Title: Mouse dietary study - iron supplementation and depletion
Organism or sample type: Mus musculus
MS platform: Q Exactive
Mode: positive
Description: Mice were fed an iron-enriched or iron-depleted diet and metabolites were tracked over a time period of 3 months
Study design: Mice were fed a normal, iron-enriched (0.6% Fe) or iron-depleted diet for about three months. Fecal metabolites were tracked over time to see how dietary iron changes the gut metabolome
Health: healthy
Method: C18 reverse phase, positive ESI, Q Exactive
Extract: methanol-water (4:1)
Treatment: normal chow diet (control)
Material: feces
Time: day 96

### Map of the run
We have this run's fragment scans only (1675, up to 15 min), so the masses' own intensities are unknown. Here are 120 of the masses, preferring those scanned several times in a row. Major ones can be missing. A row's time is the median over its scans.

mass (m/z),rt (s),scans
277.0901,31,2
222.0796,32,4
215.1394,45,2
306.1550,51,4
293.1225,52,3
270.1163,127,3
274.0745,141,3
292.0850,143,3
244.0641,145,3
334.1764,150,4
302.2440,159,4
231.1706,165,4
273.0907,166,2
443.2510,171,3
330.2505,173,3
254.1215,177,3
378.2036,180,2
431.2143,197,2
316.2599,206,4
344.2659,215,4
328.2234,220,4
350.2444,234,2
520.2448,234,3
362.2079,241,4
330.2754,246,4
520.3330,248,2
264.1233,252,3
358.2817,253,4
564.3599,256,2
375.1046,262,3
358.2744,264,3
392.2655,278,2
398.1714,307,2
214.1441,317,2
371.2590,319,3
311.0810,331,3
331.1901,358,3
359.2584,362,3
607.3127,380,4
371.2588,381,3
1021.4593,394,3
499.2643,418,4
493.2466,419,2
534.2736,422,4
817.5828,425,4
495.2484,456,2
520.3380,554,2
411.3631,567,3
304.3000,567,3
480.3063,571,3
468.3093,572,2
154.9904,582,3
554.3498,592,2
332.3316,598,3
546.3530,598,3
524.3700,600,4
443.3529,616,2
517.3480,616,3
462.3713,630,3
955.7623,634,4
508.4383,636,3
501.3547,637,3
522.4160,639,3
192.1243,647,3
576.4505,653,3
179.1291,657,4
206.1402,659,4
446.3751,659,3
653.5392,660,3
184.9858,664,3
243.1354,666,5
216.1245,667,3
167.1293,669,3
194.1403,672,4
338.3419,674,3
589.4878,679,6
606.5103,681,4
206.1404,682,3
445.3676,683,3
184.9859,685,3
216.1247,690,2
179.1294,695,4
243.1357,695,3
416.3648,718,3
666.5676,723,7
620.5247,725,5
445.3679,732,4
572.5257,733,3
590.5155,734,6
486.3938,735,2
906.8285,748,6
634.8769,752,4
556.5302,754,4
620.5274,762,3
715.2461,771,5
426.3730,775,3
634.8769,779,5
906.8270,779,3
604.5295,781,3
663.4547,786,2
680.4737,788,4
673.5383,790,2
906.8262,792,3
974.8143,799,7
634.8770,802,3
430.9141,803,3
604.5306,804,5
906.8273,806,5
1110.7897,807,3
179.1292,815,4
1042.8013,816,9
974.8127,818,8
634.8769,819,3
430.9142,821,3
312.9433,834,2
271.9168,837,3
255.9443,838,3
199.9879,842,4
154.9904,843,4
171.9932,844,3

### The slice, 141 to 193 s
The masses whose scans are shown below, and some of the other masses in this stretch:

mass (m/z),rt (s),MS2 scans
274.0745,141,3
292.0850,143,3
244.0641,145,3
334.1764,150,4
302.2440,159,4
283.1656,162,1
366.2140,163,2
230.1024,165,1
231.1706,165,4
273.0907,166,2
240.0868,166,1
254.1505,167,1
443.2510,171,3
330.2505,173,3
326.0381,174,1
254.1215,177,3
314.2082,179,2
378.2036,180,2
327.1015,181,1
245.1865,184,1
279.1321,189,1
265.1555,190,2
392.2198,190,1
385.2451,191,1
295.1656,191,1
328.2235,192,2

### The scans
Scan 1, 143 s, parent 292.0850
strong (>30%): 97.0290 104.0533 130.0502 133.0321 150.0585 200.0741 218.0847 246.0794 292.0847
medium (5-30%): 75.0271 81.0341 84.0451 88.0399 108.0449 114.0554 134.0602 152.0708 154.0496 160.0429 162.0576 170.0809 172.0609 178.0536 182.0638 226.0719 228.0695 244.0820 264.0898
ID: C11H18NO6S+; most likely C11H17NO6S as [M+H]+. No structure assigned.
Candidates for C11H17NO6S [M+H]+, with the chance of each: CSCCC(NC(=O)C(=O)CCCC(=O)O)C(=O)O (in silico): 0.10 | CSCCC(NC(=O)CCCC(=O)C(=O)O)C(=O)O (in silico): 0.08 | other: 0.82
Peak formulas, by exact mass: 75.0271 = C3H7S+ | 81.0341 = C5H5O+ | 84.0451 = C4H6NO+ | 88.0399 = C3H6NO2+ | 97.0290 = C5H5O2+ (loss of C6H13NO4S) | 104.0533 = C4H10NS+ (loss of C7H8O6) | 108.0449 = C6H6NO+ (loss of C5H12O5S) | 114.0554 = C5H8NO2+ (loss of C6H10O4S) | 130.0502 = C5H8NO3+ (loss of C6H10O3S) | 133.0321 = C5H9O2S+ (loss of C6H9NO4) | 134.0602 = C8H8NO+ | 150.0585 = C5H12NO2S+ (loss of C6H6O4) | 152.0708 = C8H10NO2+ (loss of C3H8O4S) | 154.0496 = C7H8NO3+ (loss of C4H10O3S) | 160.0429 = C6H10NO2S+ (loss of C5H8O4) | 170.0809 = C8H12NO3+ (loss of C3H6O3S) | 172.0609 = C7H10NO4+ (loss of C4H8O2S) | 178.0536 = C6H12NO3S+ (loss of C5H6O3) | 182.0638 = C9H12NOS+ (loss of C2H6O5) | 200.0741 = C9H14NO2S+ (loss of C2H4O4) | 218.0847 = C9H16NO3S+ (loss of C2H2O3) | 226.0719 = C10H12NO5+ | 228.0695 = C10H14NO3S+ (loss of CH2O2 + H2O) | 244.0820 = C10H14NO6+ (loss of CH4S) | 246.0794 = C10H16NO4S+ (loss of CH2O2) | 264.0898 = C10H18NO5S+ (loss of CO) | 292.0847 = precursor

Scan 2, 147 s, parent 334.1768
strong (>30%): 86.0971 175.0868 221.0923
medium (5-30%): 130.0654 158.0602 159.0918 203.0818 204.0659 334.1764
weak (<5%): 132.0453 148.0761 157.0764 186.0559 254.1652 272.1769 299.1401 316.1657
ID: C17H24N3O4+; most likely C17H23N3O4 as [M+H]+. No structure assigned. Class: Carboxylic acids and derivatives.
Candidates for C17H23N3O4 [M+H]+, with the chance of each: CC(C)CC(N)C(=O)NC(CC1C(=O)Nc2ccccc21)C(=O)O (in silico): 0.11 | other: 0.89
Peak formulas, by exact mass: 86.0971 = C5H12N+ | 130.0654 = C9H8N+ | 157.0764 = C10H9N2+ (loss of C7H15NO4) | 158.0602 = C10H8NO+ (loss of C7H16N2O3) | 159.0918 = C10H11N2+ (loss of C7H13NO4) | 175.0868 = C10H11N2O+ (loss of C7H13NO3) | 203.0818 = C11H11N2O2+ (loss of C6H13NO2) | 204.0659 = C11H10NO3+ (loss of C6H14N2O) | 221.0923 = C11H13N2O3+ (loss of C6H11NO) | 334.1764 = precursor

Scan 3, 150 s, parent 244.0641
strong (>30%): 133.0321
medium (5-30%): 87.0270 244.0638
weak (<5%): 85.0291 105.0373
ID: Formula C10H13NO4S ([M+H]+), rings plus double bonds: 5. No structure assigned.
Peak formulas, by exact mass: 87.0270 = C4H7S+ (loss of C6H7NO4) | 133.0321 = C5H9O2S+ (loss of C5H5NO2) | 244.0638 = precursor

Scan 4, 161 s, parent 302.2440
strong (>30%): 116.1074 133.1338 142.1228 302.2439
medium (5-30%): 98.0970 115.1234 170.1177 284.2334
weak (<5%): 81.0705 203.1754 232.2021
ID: C15H32N3O3+; most likely C15H31N3O3 as [M+H]+. No structure assigned.
Peak formulas, by exact mass: 98.0970 = C6H12N+ | 115.1234 = C6H15N2+ (loss of C9H17NO3) | 116.1074 = C6H14NO+ (loss of C9H18N2O2) | 133.1338 = C6H17N2O+ (loss of C9H15NO2) | 142.1228 = C8H16NO+ (loss of C7H16N2O2) | 170.1177 = C9H16NO2+ (loss of C6H16N2O) | 284.2334 = C15H30N3O2+ (loss of H2O) | 302.2439 = precursor

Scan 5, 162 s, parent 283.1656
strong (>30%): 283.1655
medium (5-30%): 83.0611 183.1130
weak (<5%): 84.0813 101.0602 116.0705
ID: Formula candidates: C14H23N2O4+ 0.86. If right, neutral C14H22N2O4, [M+H]+. Assuming C14H23N2O4+: fragments: 183.1130 C9H15N2O2+, 101.0602 C5H9O2+, 83.0611 C4H7N2+.

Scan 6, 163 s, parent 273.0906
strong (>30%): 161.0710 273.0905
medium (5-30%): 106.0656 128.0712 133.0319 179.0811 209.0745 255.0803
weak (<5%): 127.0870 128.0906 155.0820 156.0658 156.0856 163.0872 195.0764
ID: C11H17N2O4S+; most likely C11H16N2O4S as [M+H]+. No structure assigned.
Peak formulas, by exact mass: 106.0656 = C7H8N+ (loss of C4H9NO4S) | 128.0712 = C6H10NO2+ (loss of C5H7NO2S) | 133.0319 = C5H9O2S+ (loss of C6H8N2O2) | 156.0658 = C7H10NO3+ (loss of C4H7NOS) | 161.0710 = C9H9N2O+ | 179.0811 = C9H11N2O2+ (loss of C2H6O2S) | 209.0745 = C10H13N2OS+ (loss of CH2O2 + H2O) | 255.0803 = C11H15N2O3S+ (loss of H2O) | 273.0905 = precursor

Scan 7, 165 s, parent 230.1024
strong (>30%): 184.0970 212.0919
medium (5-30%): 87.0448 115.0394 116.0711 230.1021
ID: [M+H]+ of C10H15NO5, probably 1-(4-carboxybutanoyl)pyrrolidine-2-carboxylic acid, O=C(O)CCCC(=O)N1CCCC1C(=O)O.
Candidates for C10H15NO5 [M+H]+, with the chance of each: 1-(4-carboxybutanoyl)pyrrolidine-2-carboxylic acid, O=C(O)CCCC(=O)N1CCCC1C(=O)O: 0.72 | 1-[(3R)-3-carboxybutanoyl]pyrrolidine-2-carboxylic acid, CC(CC(=O)N1CCCC1C(=O)O)C(=O)O: 0.03 | other: 0.25
Peak formulas, by exact mass: 87.0448 = C4H7O2+ (piece *CCCC(=O)O) | 115.0394 = C5H7O3+ (piece *C(=O)CCCC(=O)O) | 116.0711 = C5H10NO2+ (piece *N1CCCC1C(=O)O) | 184.0970 = C9H14NO3+ (loss of CH2O2) | 212.0919 = C10H14NO4+ (loss of H2O) | 230.1021 = precursor

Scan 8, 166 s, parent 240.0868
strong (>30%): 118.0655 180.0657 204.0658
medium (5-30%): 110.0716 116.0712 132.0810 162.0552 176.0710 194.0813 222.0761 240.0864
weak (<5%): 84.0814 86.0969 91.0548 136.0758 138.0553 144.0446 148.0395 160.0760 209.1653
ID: C11H14NO5+; most likely C11H13NO5 as [M+H]+. No structure assigned.
Peak formulas, by exact mass: 116.0712 = C5H10NO2+ (loss of C6H4O3) | 118.0655 = C8H8N+ (loss of C3H6O5) | 132.0810 = C9H10N+ (loss of C2H4O5) | 160.0760 = C10H10NO+ (loss of CH4O4) | 162.0552 = C9H8NO2+ (loss of C2H6O3) | 176.0710 = C10H10NO2+ (loss of CH2O2 + H2O) | 180.0657 = C9H10NO3+ (loss of C2H4O2) | 194.0813 = C10H12NO3+ (loss of CH2O2) | 204.0658 = C11H10NO3+ (loss of 2 H2O) | 222.0761 = C11H12NO4+ (loss of H2O) | 240.0864 = precursor

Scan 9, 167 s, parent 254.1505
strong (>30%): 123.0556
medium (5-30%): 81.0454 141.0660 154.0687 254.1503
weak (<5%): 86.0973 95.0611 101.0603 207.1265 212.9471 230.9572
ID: Ion C12H20N3O3+; neutral C12H19N3O3, RDBE 5; structure open.
Peak formulas, by exact mass: 81.0454 = C4H5N2+ (loss of C8H15NO3) | 95.0611 = C5H7N2+ (loss of C7H13NO3) | 123.0556 = C6H7N2O+ (loss of C6H13NO2) | 141.0660 = C6H9N2O2+ (loss of C6H11NO) | 254.1503 = precursor

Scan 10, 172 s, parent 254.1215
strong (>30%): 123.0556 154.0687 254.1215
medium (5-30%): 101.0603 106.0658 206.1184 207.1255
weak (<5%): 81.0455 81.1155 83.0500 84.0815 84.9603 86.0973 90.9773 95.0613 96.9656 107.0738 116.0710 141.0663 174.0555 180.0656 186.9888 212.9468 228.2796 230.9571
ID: Mass differences fit CH4S to 206.1184. By mass alone: 141.0663 C6H9N2O2+, 106.0658 C7H8N+, 101.0603 C5H9O2+, 95.0613 C5H7N2+, 86.0973 C5H12N+, 81.0455 C4H5N2+.

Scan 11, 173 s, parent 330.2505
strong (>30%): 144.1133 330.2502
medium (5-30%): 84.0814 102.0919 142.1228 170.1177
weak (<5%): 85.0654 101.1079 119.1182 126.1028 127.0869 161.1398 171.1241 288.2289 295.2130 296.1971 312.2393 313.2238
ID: C15H32N5O3+; most likely C15H31N5O3 as [M+H]+. No structure assigned. Class: Carboxylic acids and derivatives.
Candidates for C15H31N5O3 [M+H]+, with the chance of each: CCCC(=O)NC(C(=O)NC(CO)CCCNC(=N)N)C(C)C (in silico): 0.15 | CC(C)C(=O)NC(C(=O)NC(CO)CCCNC(=N)N)C(C)C (in silico): 0.03 | other: 0.82
Peak formulas, by exact mass: 84.0814 = C5H10N+ | 101.1079 = C5H13N2+ | 102.0919 = C5H12NO+ | 119.1182 = C5H15N2O+ | 126.1028 = C6H12N3+ | 127.0869 = C6H11N2O+ | 142.1228 = C8H16NO+ (loss of C7H16N4O2) | 144.1133 = C6H14N3O+ (loss of C9H18N2O2) | 161.1398 = C6H17N4O+ (loss of C9H15NO2) | 170.1177 = C9H16NO2+ (loss of C6H16N4O) | 312.2393 = C15H30N5O2+ (loss of H2O) | 330.2502 = precursor

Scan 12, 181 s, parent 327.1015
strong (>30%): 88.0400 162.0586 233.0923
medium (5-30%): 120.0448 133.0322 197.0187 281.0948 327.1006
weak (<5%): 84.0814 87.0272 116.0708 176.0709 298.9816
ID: C14H19N2O5S+; most likely C14H18N2O5S as [M+H]+. No structure assigned. Class: Carboxylic acids and derivatives.
Peak formulas, by exact mass: 88.0400 = C3H6NO2+ | 120.0448 = C7H6NO+ | 133.0322 = C5H9O2S+ (loss of C9H10N2O3) | 162.0586 = C6H12NO2S+ (loss of C8H7NO3) | 233.0923 = C12H13N2O3+ (loss of C2H6O2S) | 327.1006 = precursor

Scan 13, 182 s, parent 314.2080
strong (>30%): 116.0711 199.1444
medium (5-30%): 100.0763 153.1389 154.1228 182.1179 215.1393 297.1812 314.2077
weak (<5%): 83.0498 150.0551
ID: C15H28N3O4+; most likely C15H27N3O4 as [M+H]+. No structure assigned. Class: Carboxylic acids and derivatives.
Peak formulas, by exact mass: 100.0763 = C5H10NO+ | 116.0711 = C5H10NO2+ (loss of C10H18N2O2) | 153.1389 = C9H17N2+ (loss of C6H11NO4) | 154.1228 = C9H16NO+ (loss of C6H12N2O3) | 182.1179 = C10H16NO2+ (loss of C5H12N2O2) | 199.1444 = C10H19N2O2+ (loss of C5H9NO2) | 215.1393 = C10H19N2O3+ (loss of C5H9NO) | 297.1812 = C15H25N2O4+ (loss of NH3) | 314.2077 = precursor

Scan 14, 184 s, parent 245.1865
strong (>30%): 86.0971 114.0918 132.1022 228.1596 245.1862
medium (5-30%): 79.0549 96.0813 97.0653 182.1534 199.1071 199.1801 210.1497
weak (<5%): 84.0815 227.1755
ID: C12H25N2O3+; most likely C12H24N2O3 as [M+H]+. No structure assigned.
Candidates for C12H24N2O3 [M+H]+, with the chance of each: 2-(6-aminohexanoylamino)-4-methylpentanoic acid, CC(C)CC(NC(=O)CCCCCN)C(=O)O: 0.22 | 2-(6-aminohexanoylamino)-3-methylpentanoic acid, CCC(C)C(NC(=O)CCCCCN)C(=O)O: 0.08 | N-(6-aminohexanoyl)-6-aminohexanoic acid, NCCCCCC(=O)NCCCCCC(=O)O: 0.07 | other: 0.63
Peak formulas, by exact mass: 79.0549 = C6H7+ | 84.0815 = C5H10N+ (loss of C7H15NO3) | 86.0971 = C5H12N+ (loss of C7H13NO3) | 96.0813 = C6H10N+ (loss of C6H15NO3) | 97.0653 = C6H9O+ (loss of C6H16N2O2) | 114.0918 = C6H12NO+ (loss of C6H13NO2) | 132.1022 = C6H14NO2+ (loss of C6H11NO) | 199.1801 = C11H23N2O+ (loss of CH2O2) | 210.1497 = C12H20NO2+ (loss of H2O + NH3) | 228.1596 = C12H22NO3+ (loss of NH3) | 245.1862 = precursor

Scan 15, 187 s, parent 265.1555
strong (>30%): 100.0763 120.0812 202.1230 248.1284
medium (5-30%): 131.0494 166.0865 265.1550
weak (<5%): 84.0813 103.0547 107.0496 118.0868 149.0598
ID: The ion is C14H21N2O3+.
Peak formulas, by exact mass: 100.0763 = C5H10NO+ (loss of C9H11NO2) | 103.0547 = C8H7+ (loss of C6H14N2O3) | 120.0812 = C8H10N+ (loss of C6H11NO3) | 131.0494 = C9H7O+ (loss of C5H14N2O2) | 166.0865 = C9H12NO2+ (loss of C5H9NO) | 202.1230 = C13H16NO+ (loss of CH5NO2) | 248.1284 = C14H18NO3+ (loss of NH3) | 265.1550 = precursor

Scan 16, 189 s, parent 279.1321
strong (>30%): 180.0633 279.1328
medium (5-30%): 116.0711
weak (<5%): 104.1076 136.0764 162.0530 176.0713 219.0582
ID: By mass alone: 116.0711 C5H10NO2+, 104.1076 C5H14NO+.

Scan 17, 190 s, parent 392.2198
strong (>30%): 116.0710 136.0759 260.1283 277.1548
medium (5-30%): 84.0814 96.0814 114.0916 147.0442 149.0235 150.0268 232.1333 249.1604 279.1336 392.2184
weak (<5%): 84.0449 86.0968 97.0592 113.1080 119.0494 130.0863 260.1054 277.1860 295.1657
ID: [M+H]+ of C20H29N3O5; a weak lead is Leu-Tyr-Pro, CC(C)CC(N)C(=O)NC(Cc1ccc(O)cc1)C(=O)N1CCCC1C(=O)O or something close to it.
Candidates for C20H29N3O5 [M+H]+, with the chance of each: Leu-Tyr-Pro, CC(C)CC(N)C(=O)NC(Cc1ccc(O)cc1)C(=O)N1CCCC1C(=O)O: 0.08 | Ile-Tyr-Pro, CCC(C)C(N)C(=O)NC(Cc1ccc(O)cc1)C(=O)N1CCCC1C(=O)O: 0.05 | Tyr-Ile-Pro, CCC(C)C(NC(=O)C(N)Cc1ccc(O)cc1)C(=O)N1CCCC1C(=O)O: 0.04 | Tyr-Leu-Pro, CC(C)CC(NC(=O)C(N)Cc1ccc(O)cc1)C(=O)N1CCCC1C(=O)O: 0.04 | NCCCCCC(=O)NC(Cc1ccc(O)cc1)C(=O)N1CCCC1C(=O)O (in silico): 0.03 | other: 0.76
Peak formulas, by exact mass: 84.0814 = C5H10N+ | 96.0814 = C6H10N+ | 114.0916 = C6H12NO+ | 116.0710 = C5H10NO2+ | 136.0759 = C8H10NO+ | 147.0442 = C9H7O2+ | 149.0235 = C8H5O3+ | 232.1333 = C14H18NO2+ (loss of C6H12N2O3) | 249.1604 = C14H21N2O2+ (loss of C6H9NO3) | 260.1283 = C15H18NO3+ (loss of C5H12N2O2) | 277.1548 = C15H21N2O3+ (loss of C5H9NO2) | 392.2184 = precursor

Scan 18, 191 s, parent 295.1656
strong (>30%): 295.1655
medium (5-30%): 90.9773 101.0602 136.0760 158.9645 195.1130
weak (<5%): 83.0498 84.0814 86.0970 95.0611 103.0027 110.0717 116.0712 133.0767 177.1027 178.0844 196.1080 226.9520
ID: C15H23N2O4+; most likely C15H22N2O4 as [M+H]+. No structure assigned. A better scan would help confirm this.
Candidates for C15H22N2O4 [M+H]+, with the chance of each: H-Tyr-Ile-OH, CCC(C)C(NC(=O)C(N)Cc1ccc(O)cc1)C(=O)O: 0.12 | H-Tyr-Leu-OH, CC(C)CC(NC(=O)C(N)Cc1ccc(O)cc1)C(=O)O: 0.07 | other: 0.81
Peak formulas, by exact mass: 83.0498 = C5H7O+ | 84.0814 = C5H10N+ | 86.0970 = C5H12N+ | 95.0611 = C5H7N2+ | 101.0602 = C5H9O2+ (loss of C10H14N2O2) | 116.0712 = C5H10NO2+ (loss of C10H13NO2) | 133.0767 = C8H9N2+ (loss of C7H14O4) | 136.0760 = C8H10NO+ (loss of C7H13NO3) | 177.1027 = C10H13N2O+ (loss of C5H10O3) | 195.1130 = C10H15N2O2+ (loss of C5H8O2) | 295.1655 = precursor

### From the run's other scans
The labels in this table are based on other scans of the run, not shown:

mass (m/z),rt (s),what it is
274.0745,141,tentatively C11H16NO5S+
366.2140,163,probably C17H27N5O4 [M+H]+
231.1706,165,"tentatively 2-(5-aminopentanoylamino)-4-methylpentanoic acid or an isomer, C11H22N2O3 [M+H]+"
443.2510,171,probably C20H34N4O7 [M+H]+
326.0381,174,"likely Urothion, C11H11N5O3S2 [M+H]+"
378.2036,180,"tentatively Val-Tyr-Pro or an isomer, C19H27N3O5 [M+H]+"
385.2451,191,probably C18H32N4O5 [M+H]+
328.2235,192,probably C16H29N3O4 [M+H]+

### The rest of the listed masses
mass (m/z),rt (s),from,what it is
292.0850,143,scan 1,probably C11H17NO6S [M+H]+
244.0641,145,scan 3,probably C10H13NO4S [M+H]+
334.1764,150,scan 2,probably C17H23N3O4 [M+H]+
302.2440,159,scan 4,probably C15H31N3O3 [M+H]+
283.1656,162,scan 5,not assigned
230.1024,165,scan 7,"likely 1-(4-carboxybutanoyl)pyrrolidine-2-carboxylic acid, C10H15NO5 [M+H]+"
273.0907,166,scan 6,probably C11H16N2O4S [M+H]+
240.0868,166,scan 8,probably C11H13NO5 [M+H]+
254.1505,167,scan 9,C12H20N3O3+
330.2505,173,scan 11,probably C15H31N5O3 [M+H]+
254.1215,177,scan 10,not assigned
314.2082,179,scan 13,probably C15H27N3O4 [M+H]+
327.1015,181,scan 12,probably C14H18N2O5S [M+H]+
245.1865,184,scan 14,probably C12H24N2O3 [M+H]+
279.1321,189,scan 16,not assigned
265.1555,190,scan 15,C14H21N2O3+
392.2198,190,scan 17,"tentatively Leu-Tyr-Pro or an isomer, C20H29N3O5 [M+H]+"
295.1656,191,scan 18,probably C15H22N2O4 [M+H]+